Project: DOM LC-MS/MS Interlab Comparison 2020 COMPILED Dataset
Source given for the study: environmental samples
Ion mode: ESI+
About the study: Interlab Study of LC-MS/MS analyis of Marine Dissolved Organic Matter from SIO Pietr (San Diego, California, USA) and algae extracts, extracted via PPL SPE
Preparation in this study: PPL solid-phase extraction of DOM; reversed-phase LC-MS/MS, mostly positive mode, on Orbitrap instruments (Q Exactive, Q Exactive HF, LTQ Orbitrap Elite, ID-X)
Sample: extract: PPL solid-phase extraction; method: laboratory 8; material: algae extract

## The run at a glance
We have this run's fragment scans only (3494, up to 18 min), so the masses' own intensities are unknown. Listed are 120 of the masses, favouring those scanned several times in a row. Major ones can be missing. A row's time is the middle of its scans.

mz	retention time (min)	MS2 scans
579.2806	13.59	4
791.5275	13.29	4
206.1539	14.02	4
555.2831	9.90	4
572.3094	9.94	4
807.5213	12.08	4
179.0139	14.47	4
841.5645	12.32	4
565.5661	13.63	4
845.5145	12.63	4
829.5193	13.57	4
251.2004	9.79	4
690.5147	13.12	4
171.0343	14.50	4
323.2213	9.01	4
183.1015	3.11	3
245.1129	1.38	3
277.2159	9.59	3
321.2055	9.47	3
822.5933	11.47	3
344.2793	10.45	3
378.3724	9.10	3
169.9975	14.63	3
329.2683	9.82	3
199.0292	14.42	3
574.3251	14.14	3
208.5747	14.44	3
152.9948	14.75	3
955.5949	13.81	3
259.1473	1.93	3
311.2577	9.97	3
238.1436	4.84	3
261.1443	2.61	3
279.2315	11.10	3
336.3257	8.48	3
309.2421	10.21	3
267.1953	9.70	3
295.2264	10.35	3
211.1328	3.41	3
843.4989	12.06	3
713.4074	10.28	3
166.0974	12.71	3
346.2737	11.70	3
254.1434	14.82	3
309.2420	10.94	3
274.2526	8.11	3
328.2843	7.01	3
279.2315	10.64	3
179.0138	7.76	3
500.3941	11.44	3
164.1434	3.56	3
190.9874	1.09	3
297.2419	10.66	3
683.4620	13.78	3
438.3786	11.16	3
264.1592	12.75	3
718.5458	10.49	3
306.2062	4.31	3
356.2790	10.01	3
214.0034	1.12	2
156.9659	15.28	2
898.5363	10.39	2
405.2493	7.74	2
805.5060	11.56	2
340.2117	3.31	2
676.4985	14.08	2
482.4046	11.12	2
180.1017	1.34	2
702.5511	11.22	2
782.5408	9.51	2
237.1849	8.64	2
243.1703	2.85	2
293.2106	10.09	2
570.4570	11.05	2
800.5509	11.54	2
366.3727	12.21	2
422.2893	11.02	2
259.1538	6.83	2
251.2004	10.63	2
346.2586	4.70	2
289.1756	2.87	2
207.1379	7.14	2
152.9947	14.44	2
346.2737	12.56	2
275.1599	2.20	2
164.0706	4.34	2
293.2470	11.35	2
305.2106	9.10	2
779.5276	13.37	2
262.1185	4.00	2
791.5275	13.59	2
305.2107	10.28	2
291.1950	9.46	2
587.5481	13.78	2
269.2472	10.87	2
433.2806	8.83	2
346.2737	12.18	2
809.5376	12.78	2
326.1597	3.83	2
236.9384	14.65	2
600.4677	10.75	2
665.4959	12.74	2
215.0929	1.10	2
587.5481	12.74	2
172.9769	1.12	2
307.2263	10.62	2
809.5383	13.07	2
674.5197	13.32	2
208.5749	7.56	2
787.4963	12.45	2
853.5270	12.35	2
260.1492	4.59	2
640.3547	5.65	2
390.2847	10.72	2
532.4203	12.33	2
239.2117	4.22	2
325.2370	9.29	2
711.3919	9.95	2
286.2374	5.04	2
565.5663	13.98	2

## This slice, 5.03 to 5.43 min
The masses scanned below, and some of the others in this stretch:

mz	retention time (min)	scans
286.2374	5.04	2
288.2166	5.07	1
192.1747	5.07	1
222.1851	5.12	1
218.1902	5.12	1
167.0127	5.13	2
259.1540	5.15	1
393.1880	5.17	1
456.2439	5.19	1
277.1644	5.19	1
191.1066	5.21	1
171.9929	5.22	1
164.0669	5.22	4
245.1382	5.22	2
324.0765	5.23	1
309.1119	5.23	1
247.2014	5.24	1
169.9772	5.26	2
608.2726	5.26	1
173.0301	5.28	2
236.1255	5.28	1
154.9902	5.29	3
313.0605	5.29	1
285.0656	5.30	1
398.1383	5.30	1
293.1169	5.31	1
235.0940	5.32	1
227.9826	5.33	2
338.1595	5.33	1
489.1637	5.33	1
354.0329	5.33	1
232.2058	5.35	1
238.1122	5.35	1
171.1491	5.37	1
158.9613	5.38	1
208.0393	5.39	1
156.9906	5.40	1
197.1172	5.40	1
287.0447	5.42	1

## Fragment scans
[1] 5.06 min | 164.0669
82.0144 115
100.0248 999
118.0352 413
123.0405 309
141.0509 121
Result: Likely magnesium adduct ion: MgC6H10N3O+. Confidence 0.56.

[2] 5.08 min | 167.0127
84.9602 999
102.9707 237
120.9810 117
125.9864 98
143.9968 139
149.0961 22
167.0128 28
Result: Reads as inorganic or metal-containing ion. Confidence 0.80.

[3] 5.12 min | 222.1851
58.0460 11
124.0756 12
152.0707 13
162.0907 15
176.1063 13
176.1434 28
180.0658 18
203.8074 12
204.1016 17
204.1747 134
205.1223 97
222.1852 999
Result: Likely formula C14H23NO ([M+H]+, ion C14H24NO+). Confidence 0.86.
Peaks: 222.1852: C14H24NO+ (precursor); 204.1747: C14H22N+ (H2O lost); 176.1434: C12H18N+ (C2H6O lost); 124.0756: C7H10NO+ (C7H14 lost)

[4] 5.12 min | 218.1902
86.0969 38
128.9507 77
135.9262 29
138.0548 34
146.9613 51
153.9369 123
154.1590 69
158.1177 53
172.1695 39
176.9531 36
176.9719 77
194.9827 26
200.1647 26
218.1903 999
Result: Low-mass fragments fit 86.0969 C5H12N+. Possible markers: 86.0969 (leucine or isoleucine immonium). Formula: undetermined. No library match.

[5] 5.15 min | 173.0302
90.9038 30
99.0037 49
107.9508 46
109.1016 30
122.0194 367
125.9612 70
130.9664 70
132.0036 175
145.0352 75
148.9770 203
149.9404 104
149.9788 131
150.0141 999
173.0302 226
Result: Reads as inorganic or metal-containing ion. This scan alone may not settle the call. Confidence 0.78.

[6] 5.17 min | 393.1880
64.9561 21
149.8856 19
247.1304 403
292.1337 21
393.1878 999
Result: Likely formula C19H30O7 ([M+Na]+, ion C19H30NaO7+). Confidence 0.84.
Peaks: 393.1878: C19H30NaO7+ (precursor); 247.1304: C13H20NaO3+ (C6H10O4 lost)

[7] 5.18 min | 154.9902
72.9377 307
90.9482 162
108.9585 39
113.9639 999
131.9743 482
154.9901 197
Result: Reads as inorganic or metal-containing ion. Confidence 0.80.

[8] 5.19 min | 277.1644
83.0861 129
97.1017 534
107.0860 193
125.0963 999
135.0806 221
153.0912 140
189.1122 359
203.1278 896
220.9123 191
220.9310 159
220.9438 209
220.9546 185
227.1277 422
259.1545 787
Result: Likely formula C13H24O6 ([M+H]+, ion C13H25O6+). Confidence 0.95.
Structure candidates for C13H24O6 [M+H]+, most likely first: 9-O-(2,3-dihydroxypropyl) 1-O-methyl nonanedioate, COC(=O)CCCCCCCC(=O)OCC(O)CO (in silico), p=14%; something else, p=86%
Peaks: 259.1545: C13H23O5+ (H2O lost); 227.1277: C12H19O4+; 203.1278: C10H19O4+ (C3H6O2 lost); 189.1122: C9H17O4+ (C4H8O2 lost); 135.0806: C9H11O+; 125.0963: C8H13O+ (C5H12O5 lost); 107.0860: C8H11+; 97.1017: C7H13+ (C6H12O6 lost); 83.0861: C6H11+ (C7H14O6 lost)

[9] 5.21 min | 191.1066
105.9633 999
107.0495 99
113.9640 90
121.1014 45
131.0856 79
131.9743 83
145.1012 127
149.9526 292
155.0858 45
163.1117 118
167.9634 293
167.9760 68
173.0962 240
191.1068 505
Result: Ion formula probably C12H15O2+. Some main peaks are unassigned, so the spectrum may be mixed.

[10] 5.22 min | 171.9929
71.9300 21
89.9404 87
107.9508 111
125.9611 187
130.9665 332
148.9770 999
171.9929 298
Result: Reads as inorganic or metal-containing ion. Confidence 0.80.

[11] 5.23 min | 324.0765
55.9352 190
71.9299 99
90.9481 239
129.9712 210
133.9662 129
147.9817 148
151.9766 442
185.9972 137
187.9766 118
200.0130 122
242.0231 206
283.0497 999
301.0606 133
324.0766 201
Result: Likely iron adduct ion: FeC13H20N2O4+. Confidence 0.84.

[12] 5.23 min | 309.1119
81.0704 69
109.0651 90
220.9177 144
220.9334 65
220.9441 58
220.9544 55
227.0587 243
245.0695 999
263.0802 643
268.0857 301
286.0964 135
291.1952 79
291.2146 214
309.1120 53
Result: Low-mass fragments fit 109.0651 C7H9O+, 81.0704 C6H9+. Formula: undetermined. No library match.

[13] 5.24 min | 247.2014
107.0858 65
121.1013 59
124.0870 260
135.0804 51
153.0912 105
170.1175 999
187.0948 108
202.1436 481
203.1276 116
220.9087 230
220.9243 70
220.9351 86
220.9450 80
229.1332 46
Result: Ion formula probably C12H27N2O3+. Another ion of the same compound would help confirm this. Confidence 0.83.
Peaks: 202.1436: C10H20NO3+ (C2H7N lost); 170.1175: C9H16NO2+; 135.0804: C9H11O+; 121.1013: C9H13+; 107.0858: C8H11+

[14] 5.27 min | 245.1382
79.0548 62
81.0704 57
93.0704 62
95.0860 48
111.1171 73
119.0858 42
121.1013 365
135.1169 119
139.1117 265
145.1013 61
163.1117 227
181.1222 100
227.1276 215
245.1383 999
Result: The ion is C12H21O5+. Confidence 1.00.
Peaks: 245.1383: C12H21O5+ (precursor); 227.1276: C12H19O4+ (H2O lost); 181.1222: C11H17O2+ (CH2O2 + H2O lost); 163.1117: C11H15O+; 145.1013: C11H13+; 139.1117: C9H15O+ (C3H6O4 lost); 135.1169: C10H15+ (C2H6O5 lost); 121.1013: C9H13+ (C3H8O5 lost); 119.0858: C9H11+; 111.1171: C8H15+ (C4H6O5 lost); 95.0860: C7H11+ (C5H10O5 lost); 93.0704: C7H9+ (C5H12O5 lost); 81.0704: C6H9+ (C6H12O5 lost); 79.0548: C6H7+ (C6H14O5 lost)

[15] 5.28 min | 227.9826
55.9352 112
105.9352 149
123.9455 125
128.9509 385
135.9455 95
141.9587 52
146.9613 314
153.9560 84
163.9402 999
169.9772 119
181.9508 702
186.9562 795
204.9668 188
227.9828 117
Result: Reads as inorganic or metal-containing ion. Confidence 0.80.

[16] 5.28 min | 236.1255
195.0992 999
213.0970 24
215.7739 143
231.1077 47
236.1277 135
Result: Ion formula probably C11H19NNaO3+. Confidence 0.51.
Peaks: 236.1277: C11H19NNaO3+ (precursor); 195.0992: C9H16NaO3+ (C2H3N lost)

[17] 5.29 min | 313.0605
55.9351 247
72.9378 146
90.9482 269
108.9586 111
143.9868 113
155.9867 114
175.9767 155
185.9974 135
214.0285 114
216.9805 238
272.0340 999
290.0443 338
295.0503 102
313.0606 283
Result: Likely iron adduct ion: FeC12H19NO5+. Confidence 0.92.

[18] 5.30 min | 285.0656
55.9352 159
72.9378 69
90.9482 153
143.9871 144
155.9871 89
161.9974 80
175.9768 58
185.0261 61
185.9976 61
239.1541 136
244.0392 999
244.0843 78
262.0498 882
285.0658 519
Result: Likely iron adduct ion: FeC11H19NO4+. Confidence 0.92.

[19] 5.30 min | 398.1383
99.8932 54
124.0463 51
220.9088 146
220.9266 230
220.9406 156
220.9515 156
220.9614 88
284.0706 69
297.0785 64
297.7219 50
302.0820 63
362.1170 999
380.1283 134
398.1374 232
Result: Losses from the precursor: H2O to 380.1283, 2 H2O to 362.1170. Formula: undetermined. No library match.

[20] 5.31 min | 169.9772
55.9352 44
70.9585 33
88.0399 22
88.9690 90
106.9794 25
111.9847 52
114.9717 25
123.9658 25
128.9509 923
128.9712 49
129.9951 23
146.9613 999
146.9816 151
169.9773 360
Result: Reads as inorganic or metal-containing ion. Confidence 0.80.

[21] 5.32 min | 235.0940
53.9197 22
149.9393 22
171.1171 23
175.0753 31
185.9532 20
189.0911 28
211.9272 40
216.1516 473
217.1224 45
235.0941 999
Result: The ion is C11H16NaO4+. Another ion of the same compound would help confirm this.

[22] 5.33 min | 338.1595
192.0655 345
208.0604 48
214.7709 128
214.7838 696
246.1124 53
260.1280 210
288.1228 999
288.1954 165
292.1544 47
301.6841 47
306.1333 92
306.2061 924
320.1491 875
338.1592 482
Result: Likely formula C17H23NO6 ([M+H]+, ion C17H24NO6+). Confidence 0.94.
Peaks: 338.1592: C17H24NO6+ (precursor); 320.1491: C17H22NO5+ (H2O lost); 306.1333: C16H20NO5+ (CH4O lost); 292.1544: C16H22NO4+ (CH2O2 lost); 288.1228: C16H18NO4+; 260.1280: C15H18NO3+ (C2H6O3 lost); 246.1124: C14H16NO3+ (C3H8O3 lost); 208.0604: C10H10NO4+ (C7H14O2 lost); 192.0655: C10H10NO3+ (C7H14O3 lost)

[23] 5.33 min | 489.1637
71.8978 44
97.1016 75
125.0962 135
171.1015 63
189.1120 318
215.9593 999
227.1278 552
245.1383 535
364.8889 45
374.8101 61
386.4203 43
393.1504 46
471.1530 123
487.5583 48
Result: Ion formula probably C18H33O13S+. Another ion of the same compound would help confirm this. Confidence 0.67.
Peaks: 471.1530: C18H31O12S+ (H2O lost); 245.1383: C12H21O5+; 227.1278: C12H19O4+; 189.1120: C9H17O4+; 171.1015: C9H15O3+; 125.0962: C8H13O+; 97.1016: C7H13+

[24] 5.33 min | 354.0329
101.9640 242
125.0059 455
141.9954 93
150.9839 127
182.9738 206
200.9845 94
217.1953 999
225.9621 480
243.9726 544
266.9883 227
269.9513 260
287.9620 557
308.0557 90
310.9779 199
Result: Reads as inorganic or metal-containing ion. Confidence 0.80.

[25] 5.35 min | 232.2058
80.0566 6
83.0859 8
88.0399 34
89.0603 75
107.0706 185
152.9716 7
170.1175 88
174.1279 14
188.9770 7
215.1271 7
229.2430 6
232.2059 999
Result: Low-mass fragments fit 174.1279 C12H16N+. Formula: undetermined. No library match.

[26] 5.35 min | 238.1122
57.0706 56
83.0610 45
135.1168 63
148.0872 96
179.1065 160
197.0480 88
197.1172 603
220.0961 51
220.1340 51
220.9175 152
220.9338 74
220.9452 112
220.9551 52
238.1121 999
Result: Low-mass fragments fit 148.0872 C8H10N3+, 135.1168 C10H15+, 83.0610 C4H7N2+. Formula: undetermined. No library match.

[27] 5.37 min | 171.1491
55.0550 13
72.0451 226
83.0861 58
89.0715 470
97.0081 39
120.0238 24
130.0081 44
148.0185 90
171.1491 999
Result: Likely formula C9H18N2O ([M+H]+, ion C9H19N2O+). Confidence 0.93.
Structure candidates for C9H18N2O [M+H]+, most likely first: 3-Cyclohexyl-1,1-dimethylurea, CN(C)C(=O)NC1CCCCC1, p=25%; something else, p=75%
Peaks: 171.1491: C9H19N2O+ (precursor); 89.0715: C3H9N2O+ (C6H10 lost); 83.0861: C6H11+ (C3H8N2O lost); 72.0451: C3H6NO+ (C6H13N lost)

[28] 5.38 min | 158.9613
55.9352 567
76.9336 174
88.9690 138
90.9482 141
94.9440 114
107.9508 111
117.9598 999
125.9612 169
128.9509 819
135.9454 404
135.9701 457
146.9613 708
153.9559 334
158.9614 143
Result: Reads as salt cluster ion. Confidence 0.80.

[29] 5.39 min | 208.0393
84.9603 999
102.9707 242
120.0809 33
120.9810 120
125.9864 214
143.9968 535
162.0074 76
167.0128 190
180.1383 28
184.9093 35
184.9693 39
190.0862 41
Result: Likely calcium adduct ion: CaC7H10N3O2+. Confidence 0.80.

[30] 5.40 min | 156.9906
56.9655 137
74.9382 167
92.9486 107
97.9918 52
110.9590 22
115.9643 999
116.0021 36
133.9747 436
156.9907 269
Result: Reads as inorganic or metal-containing ion. Confidence 0.80.

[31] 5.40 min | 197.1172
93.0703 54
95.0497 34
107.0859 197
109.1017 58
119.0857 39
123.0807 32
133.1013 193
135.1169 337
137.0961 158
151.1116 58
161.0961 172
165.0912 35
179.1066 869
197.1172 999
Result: Level 2: Loliolide | C11H16O3 | [M+H]+ | CC1(C)CC(O)CC2(C)OC(=O)C=C12. Compound class: Organoheterocyclic compounds / Benzofurans.
Peaks: 197.1172: C11H17O3+ (precursor); 179.1066: C11H15O2+ (H2O lost); 161.0961: C11H13O+ (2 H2O lost); 151.1116: C10H15O+ (CH2O2 lost); 137.0961: C9H13O+ (C2H4O2 lost); 135.1169: C10H15+ (CH2O3 lost); 133.1013: C10H13+ (CH2O2 + H2O lost); 123.0807: C8H11O+ (C3H6O2 lost); 119.0857: C9H11+ (C2H6O3 lost); 109.1017: C8H13+ (C3H4O3 lost); 107.0859: C8H11+ (C3H6O3 lost); 95.0497: C6H7O+ (C5H10O2 lost); 93.0703: C7H9+ (C4H8O3 lost)

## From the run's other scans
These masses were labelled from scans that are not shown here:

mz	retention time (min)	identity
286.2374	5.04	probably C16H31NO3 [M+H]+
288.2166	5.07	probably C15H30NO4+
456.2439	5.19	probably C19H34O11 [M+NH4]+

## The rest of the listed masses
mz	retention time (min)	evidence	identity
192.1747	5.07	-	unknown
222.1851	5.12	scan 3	probably C14H23NO [M+H]+
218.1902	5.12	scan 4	unknown
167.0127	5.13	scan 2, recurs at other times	probably an inorganic or metal-containing ion (perhaps background, or a peak's tail)
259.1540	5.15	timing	probably [M+H-H2O]+ of the molecule that gives 277.1644 (C13H24O6)
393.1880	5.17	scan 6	probably C19H30O7 [M+Na]+
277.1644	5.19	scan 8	probably C13H24O6 [M+H]+
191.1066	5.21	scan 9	tentatively C12H15O2+ (the spectrum may be mixed)
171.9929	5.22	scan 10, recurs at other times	probably an inorganic or metal-containing ion (perhaps background, or a peak's tail)
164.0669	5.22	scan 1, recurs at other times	probably a magnesium adduct ion (perhaps background, or a peak's tail)
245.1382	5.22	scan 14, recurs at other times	C12H21O5+ (perhaps background, or a peak's tail)
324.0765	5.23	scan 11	probably an iron adduct ion
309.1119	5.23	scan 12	unknown
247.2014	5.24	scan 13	tentatively C12H27N2O3+
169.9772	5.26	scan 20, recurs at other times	probably an inorganic or metal-containing ion (perhaps background, or a peak's tail)
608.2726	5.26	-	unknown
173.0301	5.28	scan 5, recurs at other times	probably an inorganic or metal-containing ion (perhaps background, or a peak's tail)
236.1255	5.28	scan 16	tentatively C11H19NNaO3+
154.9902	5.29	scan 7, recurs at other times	probably an inorganic or metal-containing ion (perhaps background, or a peak's tail)
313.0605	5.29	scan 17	probably an iron adduct ion
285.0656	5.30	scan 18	probably an iron adduct ion
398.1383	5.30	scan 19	unknown
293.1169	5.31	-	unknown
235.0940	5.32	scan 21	probably C11H16NaO4+
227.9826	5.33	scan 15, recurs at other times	probably an inorganic or metal-containing ion (perhaps background, or a peak's tail)
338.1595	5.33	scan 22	probably C17H23NO6 [M+H]+
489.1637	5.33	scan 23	tentatively C18H33O13S+
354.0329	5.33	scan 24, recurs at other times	probably an inorganic or metal-containing ion (perhaps background, or a peak's tail)
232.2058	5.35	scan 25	unknown
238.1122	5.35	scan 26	unknown
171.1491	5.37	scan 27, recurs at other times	probably C9H18N2O [M+H]+ (perhaps background, or a peak's tail)
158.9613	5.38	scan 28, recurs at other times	probably a salt cluster ion (perhaps background, or a peak's tail)
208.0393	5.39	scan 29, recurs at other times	probably a calcium adduct ion (perhaps background, or a peak's tail)
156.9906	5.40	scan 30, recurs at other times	probably an inorganic or metal-containing ion (perhaps background, or a peak's tail)
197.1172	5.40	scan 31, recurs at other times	putatively Loliolide, C11H16O3 [M+H]+ (perhaps background, or a peak's tail)
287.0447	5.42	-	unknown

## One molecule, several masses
- At 5.19 min, 2 masses probably come from one molecule, C13H24O6: 277.1644 [M+H]+ and 259.1540 [M+H-H2O]+.